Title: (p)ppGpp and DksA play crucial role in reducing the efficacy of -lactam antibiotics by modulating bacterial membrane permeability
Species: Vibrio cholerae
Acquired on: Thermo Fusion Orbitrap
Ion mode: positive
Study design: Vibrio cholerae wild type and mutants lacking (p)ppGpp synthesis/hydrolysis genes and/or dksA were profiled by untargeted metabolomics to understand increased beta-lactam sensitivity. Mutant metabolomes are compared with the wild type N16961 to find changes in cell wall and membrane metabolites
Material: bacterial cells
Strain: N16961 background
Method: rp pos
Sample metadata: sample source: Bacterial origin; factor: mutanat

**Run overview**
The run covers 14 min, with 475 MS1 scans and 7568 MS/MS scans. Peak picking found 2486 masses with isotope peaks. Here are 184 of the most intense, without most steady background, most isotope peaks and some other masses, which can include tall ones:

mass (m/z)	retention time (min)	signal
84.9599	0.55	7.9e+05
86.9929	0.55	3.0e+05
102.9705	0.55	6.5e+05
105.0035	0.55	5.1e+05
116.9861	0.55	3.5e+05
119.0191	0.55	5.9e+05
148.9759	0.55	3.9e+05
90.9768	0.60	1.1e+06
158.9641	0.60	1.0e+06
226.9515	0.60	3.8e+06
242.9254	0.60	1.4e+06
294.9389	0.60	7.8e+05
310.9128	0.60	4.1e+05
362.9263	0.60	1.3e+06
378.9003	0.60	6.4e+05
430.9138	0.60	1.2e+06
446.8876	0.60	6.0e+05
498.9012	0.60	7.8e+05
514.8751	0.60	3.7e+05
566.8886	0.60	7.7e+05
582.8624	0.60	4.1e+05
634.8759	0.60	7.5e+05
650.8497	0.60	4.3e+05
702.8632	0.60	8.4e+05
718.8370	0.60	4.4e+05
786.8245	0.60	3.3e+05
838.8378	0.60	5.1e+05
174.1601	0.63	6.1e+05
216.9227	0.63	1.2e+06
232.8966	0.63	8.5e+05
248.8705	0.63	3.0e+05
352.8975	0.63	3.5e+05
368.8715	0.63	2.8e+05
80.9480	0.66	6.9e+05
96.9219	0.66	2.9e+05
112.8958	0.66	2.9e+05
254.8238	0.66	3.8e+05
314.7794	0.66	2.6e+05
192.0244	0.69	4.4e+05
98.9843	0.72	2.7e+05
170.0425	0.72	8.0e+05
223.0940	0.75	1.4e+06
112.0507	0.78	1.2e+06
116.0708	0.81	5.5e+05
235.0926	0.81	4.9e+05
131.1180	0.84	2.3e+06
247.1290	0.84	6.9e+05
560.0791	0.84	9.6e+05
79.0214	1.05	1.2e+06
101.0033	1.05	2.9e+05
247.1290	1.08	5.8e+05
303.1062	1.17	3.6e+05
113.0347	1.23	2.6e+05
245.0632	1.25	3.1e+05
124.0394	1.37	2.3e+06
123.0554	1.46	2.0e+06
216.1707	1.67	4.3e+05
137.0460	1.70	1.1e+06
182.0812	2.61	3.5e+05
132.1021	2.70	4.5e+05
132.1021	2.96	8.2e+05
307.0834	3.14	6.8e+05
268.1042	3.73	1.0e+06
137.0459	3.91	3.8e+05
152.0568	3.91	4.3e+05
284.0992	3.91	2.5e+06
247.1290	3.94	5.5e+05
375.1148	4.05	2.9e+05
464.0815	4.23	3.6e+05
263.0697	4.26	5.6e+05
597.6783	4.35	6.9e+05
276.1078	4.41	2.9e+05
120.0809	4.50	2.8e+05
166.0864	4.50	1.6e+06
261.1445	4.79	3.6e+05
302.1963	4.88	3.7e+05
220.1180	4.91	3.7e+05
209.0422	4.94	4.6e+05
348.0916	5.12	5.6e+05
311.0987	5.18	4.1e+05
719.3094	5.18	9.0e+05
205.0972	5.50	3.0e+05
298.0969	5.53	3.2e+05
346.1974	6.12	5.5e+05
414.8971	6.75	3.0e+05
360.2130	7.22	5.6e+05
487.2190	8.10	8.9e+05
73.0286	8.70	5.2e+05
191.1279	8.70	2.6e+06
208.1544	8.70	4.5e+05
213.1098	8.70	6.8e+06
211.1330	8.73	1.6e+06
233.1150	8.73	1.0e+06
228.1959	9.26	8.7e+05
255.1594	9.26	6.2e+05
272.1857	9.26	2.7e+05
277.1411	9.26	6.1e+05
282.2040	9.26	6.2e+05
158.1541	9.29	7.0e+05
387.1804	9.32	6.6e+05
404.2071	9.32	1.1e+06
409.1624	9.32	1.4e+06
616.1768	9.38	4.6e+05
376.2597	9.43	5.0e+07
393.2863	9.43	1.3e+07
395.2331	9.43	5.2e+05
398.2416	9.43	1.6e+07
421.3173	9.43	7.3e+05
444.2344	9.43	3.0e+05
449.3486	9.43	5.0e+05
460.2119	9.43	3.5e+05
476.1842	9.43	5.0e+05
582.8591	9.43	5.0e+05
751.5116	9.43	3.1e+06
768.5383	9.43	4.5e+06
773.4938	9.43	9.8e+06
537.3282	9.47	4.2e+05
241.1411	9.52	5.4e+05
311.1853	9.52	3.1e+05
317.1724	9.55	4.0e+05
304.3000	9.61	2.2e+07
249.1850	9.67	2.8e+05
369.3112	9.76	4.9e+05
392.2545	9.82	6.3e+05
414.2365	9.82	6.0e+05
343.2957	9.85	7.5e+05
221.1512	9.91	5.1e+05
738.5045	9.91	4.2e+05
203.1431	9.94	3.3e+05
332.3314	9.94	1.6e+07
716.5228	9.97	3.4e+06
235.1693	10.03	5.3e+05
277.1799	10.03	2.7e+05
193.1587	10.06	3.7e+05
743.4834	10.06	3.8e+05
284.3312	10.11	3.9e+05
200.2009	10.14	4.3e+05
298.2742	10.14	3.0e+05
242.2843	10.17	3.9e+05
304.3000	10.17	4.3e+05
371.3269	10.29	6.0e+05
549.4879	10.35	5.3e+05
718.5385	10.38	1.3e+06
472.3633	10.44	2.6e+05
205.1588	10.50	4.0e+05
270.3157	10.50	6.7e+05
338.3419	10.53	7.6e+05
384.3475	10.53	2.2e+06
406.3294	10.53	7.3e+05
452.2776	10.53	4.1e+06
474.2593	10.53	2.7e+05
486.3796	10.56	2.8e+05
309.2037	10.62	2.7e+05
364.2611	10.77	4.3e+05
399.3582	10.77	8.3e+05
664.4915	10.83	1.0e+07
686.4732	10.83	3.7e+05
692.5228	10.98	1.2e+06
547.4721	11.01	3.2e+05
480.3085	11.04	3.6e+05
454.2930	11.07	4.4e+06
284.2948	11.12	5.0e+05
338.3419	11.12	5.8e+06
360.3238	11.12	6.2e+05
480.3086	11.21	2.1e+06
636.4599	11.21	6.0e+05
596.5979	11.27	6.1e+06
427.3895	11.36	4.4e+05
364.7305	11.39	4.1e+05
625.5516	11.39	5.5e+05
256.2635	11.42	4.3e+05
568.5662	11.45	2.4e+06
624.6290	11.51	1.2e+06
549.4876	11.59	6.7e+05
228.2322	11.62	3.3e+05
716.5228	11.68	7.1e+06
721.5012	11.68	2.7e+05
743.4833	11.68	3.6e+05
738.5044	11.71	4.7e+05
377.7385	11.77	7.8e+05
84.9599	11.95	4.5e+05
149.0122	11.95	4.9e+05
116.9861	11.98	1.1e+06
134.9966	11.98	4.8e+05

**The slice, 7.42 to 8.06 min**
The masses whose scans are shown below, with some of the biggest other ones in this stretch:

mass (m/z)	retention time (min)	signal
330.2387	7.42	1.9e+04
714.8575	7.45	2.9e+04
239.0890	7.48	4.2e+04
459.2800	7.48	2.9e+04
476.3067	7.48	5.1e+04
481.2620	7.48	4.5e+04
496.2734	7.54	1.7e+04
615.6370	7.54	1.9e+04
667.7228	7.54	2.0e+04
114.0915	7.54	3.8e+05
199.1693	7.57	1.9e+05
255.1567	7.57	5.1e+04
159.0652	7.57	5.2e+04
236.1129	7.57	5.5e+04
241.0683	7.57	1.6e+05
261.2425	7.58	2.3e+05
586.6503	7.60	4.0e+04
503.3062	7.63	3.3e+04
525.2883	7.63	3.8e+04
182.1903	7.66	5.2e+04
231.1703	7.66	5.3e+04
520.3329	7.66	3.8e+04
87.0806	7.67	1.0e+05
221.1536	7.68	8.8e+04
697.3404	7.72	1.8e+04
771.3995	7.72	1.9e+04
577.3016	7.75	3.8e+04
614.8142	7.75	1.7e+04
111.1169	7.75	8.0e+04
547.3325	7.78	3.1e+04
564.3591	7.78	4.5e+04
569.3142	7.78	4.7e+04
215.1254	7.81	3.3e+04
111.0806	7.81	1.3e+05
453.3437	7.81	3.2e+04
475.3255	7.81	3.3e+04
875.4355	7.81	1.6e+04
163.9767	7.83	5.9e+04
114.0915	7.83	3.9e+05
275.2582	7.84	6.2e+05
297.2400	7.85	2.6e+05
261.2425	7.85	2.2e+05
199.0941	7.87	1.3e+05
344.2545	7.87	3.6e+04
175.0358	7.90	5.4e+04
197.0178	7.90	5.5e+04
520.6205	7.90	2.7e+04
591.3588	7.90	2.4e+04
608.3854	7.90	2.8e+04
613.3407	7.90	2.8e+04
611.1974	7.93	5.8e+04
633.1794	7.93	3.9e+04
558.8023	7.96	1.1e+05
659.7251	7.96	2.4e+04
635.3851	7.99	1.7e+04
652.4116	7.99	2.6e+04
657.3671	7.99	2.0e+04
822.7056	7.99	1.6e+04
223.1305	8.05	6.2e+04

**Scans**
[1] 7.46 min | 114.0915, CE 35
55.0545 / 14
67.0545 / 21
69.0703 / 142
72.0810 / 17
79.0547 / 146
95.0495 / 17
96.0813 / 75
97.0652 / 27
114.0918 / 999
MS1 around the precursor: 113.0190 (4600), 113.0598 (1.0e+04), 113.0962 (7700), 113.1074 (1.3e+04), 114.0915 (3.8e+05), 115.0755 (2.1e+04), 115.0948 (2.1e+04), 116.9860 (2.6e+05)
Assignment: Composition C6H12NO+; not identified further. Estimated probability 1.00.
Peak assignments:
  55.0545: C4H7+ loss of C2H5NO
  67.0545: C5H7+ loss of CH5NO
  69.0703: C5H9+ loss of CH3NO
  72.0810: C4H10N+ loss of C2H2O
  79.0547: C6H7+ loss of H2O + NH3
  96.0813: C6H10N+ loss of H2O
  97.0652: C6H9O+ loss of NH3
  114.0918: C6H12NO+ (precursor)

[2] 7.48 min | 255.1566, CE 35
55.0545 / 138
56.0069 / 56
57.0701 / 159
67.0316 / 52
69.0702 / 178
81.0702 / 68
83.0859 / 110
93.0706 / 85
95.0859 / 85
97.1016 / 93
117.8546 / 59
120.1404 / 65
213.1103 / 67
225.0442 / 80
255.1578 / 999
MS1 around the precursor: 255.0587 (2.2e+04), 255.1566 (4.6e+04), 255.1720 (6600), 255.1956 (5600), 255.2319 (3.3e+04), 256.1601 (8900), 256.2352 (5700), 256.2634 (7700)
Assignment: Composition C12H24NaO4+; not identified further. Another ion of the same compound would help confirm this. Estimated probability 0.96.
Peak assignments:
  55.0545: C4H7+
  57.0701: C4H9+
  69.0702: C5H9+
  81.0702: C6H9+
  83.0859: C6H11+
  93.0706: C7H9+
  95.0859: C7H11+
  97.1016: C7H13+
  213.1103: C9H18NaO4+ loss of C3H6
  255.1578: C12H24NaO4+ (precursor)

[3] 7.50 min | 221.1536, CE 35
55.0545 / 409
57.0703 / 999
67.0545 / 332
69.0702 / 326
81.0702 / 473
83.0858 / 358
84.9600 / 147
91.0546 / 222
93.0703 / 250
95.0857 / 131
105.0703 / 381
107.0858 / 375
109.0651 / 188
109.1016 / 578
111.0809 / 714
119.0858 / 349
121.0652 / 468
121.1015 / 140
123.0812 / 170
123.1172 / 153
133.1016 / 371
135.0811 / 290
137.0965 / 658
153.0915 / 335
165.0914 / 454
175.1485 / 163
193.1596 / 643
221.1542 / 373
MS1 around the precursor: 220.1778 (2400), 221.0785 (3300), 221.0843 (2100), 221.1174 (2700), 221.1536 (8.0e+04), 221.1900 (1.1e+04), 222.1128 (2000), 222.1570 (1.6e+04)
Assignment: Composition C14H21O2+; not identified further. Estimated probability 1.00.
Peak assignments:
  55.0545: C4H7+
  57.0703: C4H9+
  67.0545: C5H7+
  69.0702: C5H9+
  81.0702: C6H9+
  83.0858: C6H11+
  91.0546: C7H7+
  93.0703: C7H9+
  95.0857: C7H11+
  105.0703: C8H9+
  107.0858: C8H11+
  109.0651: C7H9O+
  109.1016: C8H13+
  111.0809: C7H11O+
  119.0858: C9H11+
  121.0652: C8H9O+
  121.1015: C9H13+
  123.0812: C8H11O+ loss of C6H10O
  123.1172: C9H15+ loss of C5H6O2
  133.1016: C10H13+ loss of C4H8O2
  135.0811: C9H11O+ loss of C5H10O
  137.0965: C9H13O+ loss of C5H8O
  153.0915: C9H13O2+ loss of C5H8
  165.0914: C10H13O2+ loss of C4H8
  175.1485: C13H19+ loss of CH2O2
  193.1596: C13H21O+ loss of CO
  221.1542: C14H21O2+ (precursor)

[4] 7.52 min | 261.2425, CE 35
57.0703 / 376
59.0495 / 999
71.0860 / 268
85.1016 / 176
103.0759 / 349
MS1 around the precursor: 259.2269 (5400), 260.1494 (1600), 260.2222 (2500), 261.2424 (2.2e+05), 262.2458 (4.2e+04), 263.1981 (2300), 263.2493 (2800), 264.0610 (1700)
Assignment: Ion C15H33O3+, likely [M+H]+ of C15H32O3; structure open. Estimated probability 0.97. Likely class: Organooxygen compounds.
Chance of each structure for C15H32O3 [M+H]+:
  1-[2-(2-methoxyethoxy)ethoxy]decane, CCCCCCCCCCOCCOCCOC (0.45)
  none of these (0.55)
Peak assignments:
  57.0703: C4H9+
  59.0495: C3H7O+
  71.0860: C5H11+
  85.1016: C6H13+
  103.0759: C5H11O2+

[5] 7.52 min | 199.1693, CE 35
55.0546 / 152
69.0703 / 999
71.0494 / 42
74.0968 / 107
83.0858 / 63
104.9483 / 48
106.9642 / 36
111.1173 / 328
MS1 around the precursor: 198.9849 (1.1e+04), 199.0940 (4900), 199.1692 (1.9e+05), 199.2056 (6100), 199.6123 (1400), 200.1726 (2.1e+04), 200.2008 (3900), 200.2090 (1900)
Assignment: Composition C12H23O2+; not identified further. Estimated probability 1.00.
Peak assignments:
  55.0546: C4H7+
  69.0703: C5H9+
  71.0494: C4H7O+
  83.0858: C6H11+
  111.1173: C8H15+ loss of C4H8O2

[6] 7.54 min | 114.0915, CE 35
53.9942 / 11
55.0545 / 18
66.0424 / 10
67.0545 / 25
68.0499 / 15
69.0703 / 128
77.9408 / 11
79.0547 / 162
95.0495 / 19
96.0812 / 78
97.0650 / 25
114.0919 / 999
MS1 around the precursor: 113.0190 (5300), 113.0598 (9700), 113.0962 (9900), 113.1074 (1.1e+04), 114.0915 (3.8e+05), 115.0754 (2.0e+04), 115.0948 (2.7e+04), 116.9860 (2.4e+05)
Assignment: Composition C6H12NO+; not identified further. Estimated probability 1.00.
Peak assignments:
  55.0545: C4H7+ loss of C2H5NO
  67.0545: C5H7+ loss of CH5NO
  68.0499: C4H6N+ loss of C2H6O
  69.0703: C5H9+ loss of CH3NO
  79.0547: C6H7+ loss of H2O + NH3
  96.0812: C6H10N+ loss of H2O
  97.0650: C6H9O+ loss of NH3
  114.0919: C6H12NO+ (precursor)

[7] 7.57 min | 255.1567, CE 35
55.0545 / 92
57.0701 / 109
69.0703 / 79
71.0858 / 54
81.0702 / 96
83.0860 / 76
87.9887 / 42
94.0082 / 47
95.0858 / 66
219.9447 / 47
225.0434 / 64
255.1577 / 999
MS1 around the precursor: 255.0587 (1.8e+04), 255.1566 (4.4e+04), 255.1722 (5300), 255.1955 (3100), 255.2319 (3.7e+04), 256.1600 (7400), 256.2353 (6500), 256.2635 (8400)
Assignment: Composition C12H24NaO4+; not identified further. Another ion of the same compound would help confirm this. Estimated probability 0.96.
Peak assignments:
  55.0545: C4H7+
  57.0701: C4H9+
  69.0703: C5H9+
  71.0858: C5H11+
  81.0702: C6H9+
  83.0860: C6H11+
  95.0858: C7H11+
  255.1577: C12H24NaO4+ (precursor)

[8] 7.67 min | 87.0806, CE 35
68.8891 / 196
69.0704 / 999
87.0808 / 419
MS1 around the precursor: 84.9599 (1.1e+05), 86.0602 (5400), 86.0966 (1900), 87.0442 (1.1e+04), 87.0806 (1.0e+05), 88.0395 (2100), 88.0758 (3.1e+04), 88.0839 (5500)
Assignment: Composition C5H11O+; not identified further. Estimated probability 1.00.
Chance of each structure for C5H10O [M+H]+:
  Cyclopentanol, OC1CCCC1 (0.14)
  2-methyl-3-buten-2-ol, C=CC(C)(C)O (0.08)
  none of these (0.78)
Peak assignments:
  69.0704: C5H9+ loss of H2O
  87.0808: C5H11O+ (precursor)

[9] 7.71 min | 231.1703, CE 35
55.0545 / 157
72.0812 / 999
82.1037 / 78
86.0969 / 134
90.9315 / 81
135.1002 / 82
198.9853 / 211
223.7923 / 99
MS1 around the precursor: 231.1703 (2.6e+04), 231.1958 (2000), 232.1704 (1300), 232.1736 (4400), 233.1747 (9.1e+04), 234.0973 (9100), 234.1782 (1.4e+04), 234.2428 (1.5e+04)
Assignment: Ion C11H23N2O3+, likely [M+H]+ of C11H22N2O3; structure open. Estimated probability 0.96. Likely class: Carboxylic acids and derivatives.
Chance of each structure for C11H22N2O3 [M+H]+:
  Valylleucine, CC(C)CC(NC(=O)C(N)C(C)C)C(=O)O (0.08)
  ValylIsoleucine, CCC(C)C(NC(=O)C(N)C(C)C)C(=O)O (0.05)
  none of these (0.87)
Peak assignments:
  55.0545: C4H7+
  72.0812: C4H10N+
  86.0969: C5H12N+

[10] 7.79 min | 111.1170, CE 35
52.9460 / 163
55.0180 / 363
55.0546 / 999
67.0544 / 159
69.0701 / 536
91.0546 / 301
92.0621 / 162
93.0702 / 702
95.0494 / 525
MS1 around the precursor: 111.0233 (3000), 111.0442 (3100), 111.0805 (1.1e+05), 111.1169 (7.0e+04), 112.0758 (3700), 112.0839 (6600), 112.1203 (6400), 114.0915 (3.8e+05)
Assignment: Composition C8H15+; not identified further. The spectrum may be mixed.

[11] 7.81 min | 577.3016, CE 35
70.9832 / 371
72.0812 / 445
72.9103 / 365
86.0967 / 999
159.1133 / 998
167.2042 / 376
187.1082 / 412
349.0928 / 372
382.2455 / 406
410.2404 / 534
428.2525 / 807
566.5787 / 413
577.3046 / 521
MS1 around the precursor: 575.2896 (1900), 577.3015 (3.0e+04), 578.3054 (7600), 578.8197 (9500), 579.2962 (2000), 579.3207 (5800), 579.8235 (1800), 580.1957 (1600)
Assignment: Ion C24H45N6O8S+, likely [M+H]+ of C24H44N6O8S; structure open. Estimated probability 0.92. Likely class: Carboxylic acids and derivatives. This scan alone may not settle the call.
Peak assignments:
  72.0812: C4H10N+
  86.0967: C5H12N+
  159.1133: C7H15N2O2+
  187.1082: C8H15N2O3+
  349.0928: C10H17N6O6S+
  428.2525: C19H34N5O6+
  577.3046: C24H45N6O8S+ (precursor)

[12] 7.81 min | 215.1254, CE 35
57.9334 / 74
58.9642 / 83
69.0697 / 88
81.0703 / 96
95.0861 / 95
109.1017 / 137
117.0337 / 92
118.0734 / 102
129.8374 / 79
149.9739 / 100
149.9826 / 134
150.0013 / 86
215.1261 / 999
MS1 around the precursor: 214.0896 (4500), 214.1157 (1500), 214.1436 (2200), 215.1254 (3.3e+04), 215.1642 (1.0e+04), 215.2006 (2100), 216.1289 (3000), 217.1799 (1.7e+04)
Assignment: Ion formula probably C9H20NaO4+. Another ion of the same compound would help confirm this.

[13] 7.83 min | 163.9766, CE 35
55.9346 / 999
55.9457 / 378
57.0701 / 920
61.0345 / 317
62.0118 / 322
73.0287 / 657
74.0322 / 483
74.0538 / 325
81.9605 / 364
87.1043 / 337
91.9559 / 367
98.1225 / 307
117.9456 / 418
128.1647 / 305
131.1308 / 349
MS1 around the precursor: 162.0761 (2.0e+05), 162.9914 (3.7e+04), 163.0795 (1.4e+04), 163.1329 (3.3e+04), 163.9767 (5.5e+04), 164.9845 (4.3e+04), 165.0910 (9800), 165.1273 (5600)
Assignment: Likely iron adduct ion: FeC3H8O4+. This scan alone may not settle the call. Estimated probability 0.83.

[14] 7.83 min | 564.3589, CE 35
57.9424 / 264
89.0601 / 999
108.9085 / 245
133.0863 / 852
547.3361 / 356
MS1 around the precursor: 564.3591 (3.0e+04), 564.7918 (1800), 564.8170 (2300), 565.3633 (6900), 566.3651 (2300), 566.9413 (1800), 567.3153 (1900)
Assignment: [M+NH4]+ of C24H50O13; best candidate, uncertain: dodecaethylene glycol, OCCOCCOCCOCCOCCOCCOCCOCCOCCOCCOCCOCCO. Estimated probability 0.59. Likely class: Organooxygen compounds.
Chance of each structure for C24H50O13 [M+NH4]+:
  dodecaethylene glycol, OCCOCCOCCOCCOCCOCCOCCOCCOCCOCCOCCOCCO (0.59)
  none of these (0.41)
Peak assignments:
  89.0601: C4H9O2+
  133.0863: C6H13O3+
  547.3361: C24H51O13+ loss of NH3

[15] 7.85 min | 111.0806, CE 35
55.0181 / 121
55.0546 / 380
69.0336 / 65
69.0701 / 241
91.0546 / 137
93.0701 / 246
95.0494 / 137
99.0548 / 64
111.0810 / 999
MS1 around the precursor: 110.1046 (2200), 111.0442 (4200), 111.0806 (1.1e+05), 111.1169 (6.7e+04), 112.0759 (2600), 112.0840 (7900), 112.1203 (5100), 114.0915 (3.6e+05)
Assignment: Composition C7H11O+; not identified further. Estimated probability 1.00.
Peak assignments:
  55.0181: C3H3O+ loss of C4H8
  55.0546: C4H7+ loss of C3H4O
  69.0336: C4H5O+ loss of C3H6
  69.0701: C5H9+ loss of C2H2O
  93.0701: C7H9+ loss of H2O
  95.0494: C6H7O+ loss of CH4
  111.0810: C7H11O+ (precursor)

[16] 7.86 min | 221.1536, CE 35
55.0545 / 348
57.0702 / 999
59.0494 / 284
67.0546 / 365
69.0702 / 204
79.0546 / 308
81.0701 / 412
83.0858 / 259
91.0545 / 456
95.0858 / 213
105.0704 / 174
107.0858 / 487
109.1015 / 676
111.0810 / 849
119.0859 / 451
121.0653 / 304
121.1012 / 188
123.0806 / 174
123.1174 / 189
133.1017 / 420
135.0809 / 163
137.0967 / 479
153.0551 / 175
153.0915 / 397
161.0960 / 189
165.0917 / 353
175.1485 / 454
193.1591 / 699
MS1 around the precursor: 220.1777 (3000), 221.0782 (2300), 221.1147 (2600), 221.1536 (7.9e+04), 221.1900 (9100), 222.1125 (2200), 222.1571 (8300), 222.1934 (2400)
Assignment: Composition C14H21O2+; not identified further. Estimated probability 1.00.
Peak assignments:
  55.0545: C4H7+
  57.0702: C4H9+
  59.0494: C3H7O+
  67.0546: C5H7+
  69.0702: C5H9+
  79.0546: C6H7+
  81.0701: C6H9+
  83.0858: C6H11+
  91.0545: C7H7+
  95.0858: C7H11+
  105.0704: C8H9+
  107.0858: C8H11+
  109.1015: C8H13+
  111.0810: C7H11O+
  119.0859: C9H11+
  121.0653: C8H9O+
  121.1012: C9H13+
  123.0806: C8H11O+ loss of C6H10O
  123.1174: C9H15+ loss of C5H6O2
  133.1017: C10H13+ loss of C4H8O2
  135.0809: C9H11O+ loss of C5H10O
  137.0967: C9H13O+ loss of C5H8O
  153.0915: C9H13O2+ loss of C5H8
  161.0960: C11H13O+ loss of C3H8O
  165.0917: C10H13O2+ loss of C4H8
  175.1485: C13H19+ loss of CH2O2
  193.1591: C13H21O+ loss of CO

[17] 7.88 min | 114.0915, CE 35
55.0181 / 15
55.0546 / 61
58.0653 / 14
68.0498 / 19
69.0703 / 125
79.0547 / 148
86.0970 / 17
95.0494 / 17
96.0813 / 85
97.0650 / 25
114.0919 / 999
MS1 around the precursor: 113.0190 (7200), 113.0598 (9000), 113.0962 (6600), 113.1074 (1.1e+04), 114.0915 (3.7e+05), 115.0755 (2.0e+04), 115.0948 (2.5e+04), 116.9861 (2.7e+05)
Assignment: Composition C6H12NO+; not identified further. Estimated probability 1.00.
Peak assignments:
  55.0181: C3H3O+ loss of C3H9N
  55.0546: C4H7+ loss of C2H5NO
  58.0653: C3H8N+ loss of C3H4O
  68.0498: C4H6N+ loss of C2H6O
  69.0703: C5H9+ loss of CH3NO
  79.0547: C6H7+ loss of H2O + NH3
  86.0970: C5H12N+ loss of CO
  96.0813: C6H10N+ loss of H2O
  97.0650: C6H9O+ loss of NH3
  114.0919: C6H12NO+ (precursor)

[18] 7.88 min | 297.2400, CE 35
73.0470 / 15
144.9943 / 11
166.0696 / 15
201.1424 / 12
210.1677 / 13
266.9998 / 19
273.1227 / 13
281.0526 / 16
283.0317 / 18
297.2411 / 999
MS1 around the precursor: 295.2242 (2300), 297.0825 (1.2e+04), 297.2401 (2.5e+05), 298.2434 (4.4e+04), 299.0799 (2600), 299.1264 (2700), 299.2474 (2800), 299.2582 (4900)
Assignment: Composition C16H34NaO3+; not identified further. Another ion of the same compound would help confirm this.

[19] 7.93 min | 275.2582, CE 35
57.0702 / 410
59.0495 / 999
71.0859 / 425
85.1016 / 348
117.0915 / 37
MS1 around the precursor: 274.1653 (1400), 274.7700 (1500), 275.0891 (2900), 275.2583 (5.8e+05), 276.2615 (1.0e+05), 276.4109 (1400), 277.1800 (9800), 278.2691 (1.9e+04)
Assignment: Ion C16H35O3+, likely [M+H]+ of C16H34O3; structure open. Estimated probability 0.99.
Chance of each structure for C16H34O3 [M+H]+:
  1-(1-decoxypropan-2-yloxy)propan-2-ol, CCCCCCCCCCOCC(C)OCC(C)O (0.11)
  CC(C)CCCC(C)CCOCC(C)OCC(C)O (in silico) (0.08)
  none of these (0.81)
Peak assignments:
  57.0702: C4H9+
  59.0495: C3H7O+
  71.0859: C5H11+
  85.1016: C6H13+

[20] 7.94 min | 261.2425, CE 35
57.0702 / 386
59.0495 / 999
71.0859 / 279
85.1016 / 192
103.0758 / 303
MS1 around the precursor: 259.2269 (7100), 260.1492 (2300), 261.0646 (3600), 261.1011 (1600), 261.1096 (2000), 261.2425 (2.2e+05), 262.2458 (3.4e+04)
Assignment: Ion C15H33O3+, likely [M+H]+ of C15H32O3; structure open. Estimated probability 0.97. Likely class: Organooxygen compounds.
Chance of each structure for C15H32O3 [M+H]+:
  1-[2-(2-methoxyethoxy)ethoxy]decane, CCCCCCCCCCOCCOCCOC (0.45)
  none of these (0.55)
Peak assignments:
  57.0702: C4H9+
  59.0495: C3H7O+
  71.0859: C5H11+
  85.1016: C6H13+
  103.0758: C5H11O2+

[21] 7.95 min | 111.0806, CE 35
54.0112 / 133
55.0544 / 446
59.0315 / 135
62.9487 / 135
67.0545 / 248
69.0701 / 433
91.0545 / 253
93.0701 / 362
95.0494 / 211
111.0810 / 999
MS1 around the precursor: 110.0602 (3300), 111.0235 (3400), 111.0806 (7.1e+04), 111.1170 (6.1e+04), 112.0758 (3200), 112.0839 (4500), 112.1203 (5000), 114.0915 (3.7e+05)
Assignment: Composition C7H11O+; not identified further. Estimated probability 1.00.
Peak assignments:
  55.0544: C4H7+ loss of C3H4O
  67.0545: C5H7+ loss of C2H4O
  69.0701: C5H9+ loss of C2H2O
  93.0701: C7H9+ loss of H2O
  95.0494: C6H7O+ loss of CH4
  111.0810: C7H11O+ (precursor)

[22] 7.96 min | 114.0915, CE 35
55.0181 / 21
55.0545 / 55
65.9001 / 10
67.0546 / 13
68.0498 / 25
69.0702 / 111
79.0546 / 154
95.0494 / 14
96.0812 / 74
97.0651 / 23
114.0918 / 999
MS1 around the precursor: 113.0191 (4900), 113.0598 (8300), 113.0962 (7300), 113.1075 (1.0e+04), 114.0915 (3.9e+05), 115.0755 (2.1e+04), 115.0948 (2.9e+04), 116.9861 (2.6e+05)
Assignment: Composition C6H12NO+; not identified further. Estimated probability 1.00.
Peak assignments:
  55.0181: C3H3O+ loss of C3H9N
  55.0545: C4H7+ loss of C2H5NO
  67.0546: C5H7+ loss of CH5NO
  68.0498: C4H6N+ loss of C2H6O
  69.0702: C5H9+ loss of CH3NO
  79.0546: C6H7+ loss of H2O + NH3
  96.0812: C6H10N+ loss of H2O
  97.0651: C6H9O+ loss of NH3
  114.0918: C6H12NO+ (precursor)

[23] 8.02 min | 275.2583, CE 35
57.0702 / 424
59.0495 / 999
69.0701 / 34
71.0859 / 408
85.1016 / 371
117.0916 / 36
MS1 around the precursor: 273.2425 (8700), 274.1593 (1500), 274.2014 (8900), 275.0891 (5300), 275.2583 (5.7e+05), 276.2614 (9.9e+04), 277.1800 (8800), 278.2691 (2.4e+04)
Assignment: Ion C16H35O3+, likely [M+H]+ of C16H34O3; structure open. Estimated probability 0.99.
Chance of each structure for C16H34O3 [M+H]+:
  1-(1-decoxypropan-2-yloxy)propan-2-ol, CCCCCCCCCCOCC(C)OCC(C)O (0.11)
  CC(C)CCCC(C)CCOCC(C)OCC(C)O (in silico) (0.08)
  none of these (0.81)
Peak assignments:
  57.0702: C4H9+
  59.0495: C3H7O+
  71.0859: C5H11+
  85.1016: C6H13+

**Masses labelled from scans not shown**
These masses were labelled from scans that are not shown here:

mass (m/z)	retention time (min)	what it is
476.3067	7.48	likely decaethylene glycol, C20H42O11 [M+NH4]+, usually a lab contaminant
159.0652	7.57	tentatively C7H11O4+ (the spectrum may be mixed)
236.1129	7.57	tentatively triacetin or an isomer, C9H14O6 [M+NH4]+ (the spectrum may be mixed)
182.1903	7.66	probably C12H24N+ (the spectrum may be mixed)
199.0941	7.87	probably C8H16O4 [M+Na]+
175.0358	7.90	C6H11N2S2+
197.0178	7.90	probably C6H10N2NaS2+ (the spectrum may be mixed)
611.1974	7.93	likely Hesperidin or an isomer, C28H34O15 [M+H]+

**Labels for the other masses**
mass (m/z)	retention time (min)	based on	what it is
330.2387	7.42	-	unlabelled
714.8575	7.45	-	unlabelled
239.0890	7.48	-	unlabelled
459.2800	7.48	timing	probably [M+H]+ of the molecule that gives 476.3067 (likely decaethylene glycol), usually a lab contaminant
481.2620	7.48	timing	probably [M+Na]+ of the molecule that gives 476.3067 (likely decaethylene glycol), usually a lab contaminant
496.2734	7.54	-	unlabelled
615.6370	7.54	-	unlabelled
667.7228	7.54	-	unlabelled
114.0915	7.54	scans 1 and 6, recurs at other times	C6H12NO+ (perhaps background, or a peak's tail)
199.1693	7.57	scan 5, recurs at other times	C12H23O2+ (perhaps background, or a peak's tail)
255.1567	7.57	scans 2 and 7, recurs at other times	probably C12H24NaO4+ (perhaps background, or a peak's tail)
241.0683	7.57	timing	probably [M+Na]+ of the molecule that gives 236.1129 (tentatively triacetin or an isomer)
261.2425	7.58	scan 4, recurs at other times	probably C15H32O3 [M+H]+ (perhaps background, or a peak's tail)
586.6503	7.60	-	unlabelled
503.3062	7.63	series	likely an ethoxylated polymer, one of a series 44.026 Da apart in neutral mass
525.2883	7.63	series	likely an ethoxylated polymer, one of a series 44.026 Da apart in neutral mass
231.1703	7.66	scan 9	probably C11H22N2O3 [M+H]+
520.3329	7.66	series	likely an ethoxylated polymer, one of a series 44.026 Da apart in neutral mass
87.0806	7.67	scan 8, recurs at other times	C5H11O+ (perhaps background, or a peak's tail)
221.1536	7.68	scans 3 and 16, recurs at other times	C14H21O2+ (perhaps background, or a peak's tail)
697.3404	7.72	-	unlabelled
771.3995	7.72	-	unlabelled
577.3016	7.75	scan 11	probably C24H44N6O8S [M+H]+
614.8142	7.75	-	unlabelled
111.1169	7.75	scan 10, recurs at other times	probably C8H15+ (the spectrum may be mixed) (perhaps background, or a peak's tail)
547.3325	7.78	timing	probably [M+H]+ of the molecule that gives 564.3591 (tentatively dodecaethylene glycol), usually a lab contaminant
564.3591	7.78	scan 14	tentatively dodecaethylene glycol, C24H50O13 [M+NH4]+, usually a lab contaminant
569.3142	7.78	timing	probably [M+Na]+ of the molecule that gives 564.3591 (tentatively dodecaethylene glycol), usually a lab contaminant
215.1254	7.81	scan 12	tentatively C9H20NaO4+
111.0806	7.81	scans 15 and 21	C7H11O+
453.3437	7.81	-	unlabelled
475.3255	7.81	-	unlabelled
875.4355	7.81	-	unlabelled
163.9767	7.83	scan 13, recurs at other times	probably an iron adduct ion (perhaps background, or a peak's tail)
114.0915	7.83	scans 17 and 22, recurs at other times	C6H12NO+ (perhaps background, or a peak's tail)
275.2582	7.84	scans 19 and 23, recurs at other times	probably C16H34O3 [M+H]+ (perhaps background, or a peak's tail)
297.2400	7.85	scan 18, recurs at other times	probably C16H34NaO3+ (perhaps background, or a peak's tail)
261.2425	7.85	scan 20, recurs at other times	probably C15H32O3 [M+H]+ (perhaps background, or a peak's tail)
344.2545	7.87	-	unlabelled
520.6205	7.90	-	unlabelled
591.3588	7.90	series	likely an ethoxylated polymer, one of a series 44.026 Da apart in neutral mass
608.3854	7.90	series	likely an ethoxylated polymer, one of a series 44.026 Da apart in neutral mass
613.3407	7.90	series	likely an ethoxylated polymer, one of a series 44.026 Da apart in neutral mass
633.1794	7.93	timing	probably [M+Na]+ of the molecule that gives 611.1974 (likely Hesperidin or an isomer)
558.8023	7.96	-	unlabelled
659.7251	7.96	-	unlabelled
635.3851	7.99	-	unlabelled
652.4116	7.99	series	likely an ethoxylated polymer, one of a series 44.026 Da apart in neutral mass
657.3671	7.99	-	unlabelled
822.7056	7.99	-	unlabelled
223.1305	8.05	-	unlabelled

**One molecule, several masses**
- At 7.48 min, 3 masses probably come from one molecule, likely decaethylene glycol (C20H42O11), usually a lab contaminant: 476.3067 [M+NH4]+, 459.2800 [M+H]+ and 481.2620 [M+Na]+.
- At 7.57 min, 2 masses probably come from one molecule, tentatively triacetin or an isomer (C9H14O6): 236.1129 [M+NH4]+ and 241.0683 [M+Na]+.
- At 7.78 min, 3 masses probably come from one molecule, tentatively dodecaethylene glycol (C24H50O13), usually a lab contaminant: 564.3591 [M+NH4]+, 547.3325 [M+H]+ and 569.3142 [M+Na]+.
- At 7.93 min, 2 masses probably come from one molecule, likely Hesperidin or an isomer (C28H34O15): 611.1974 [M+H]+ and 633.1794 [M+Na]+.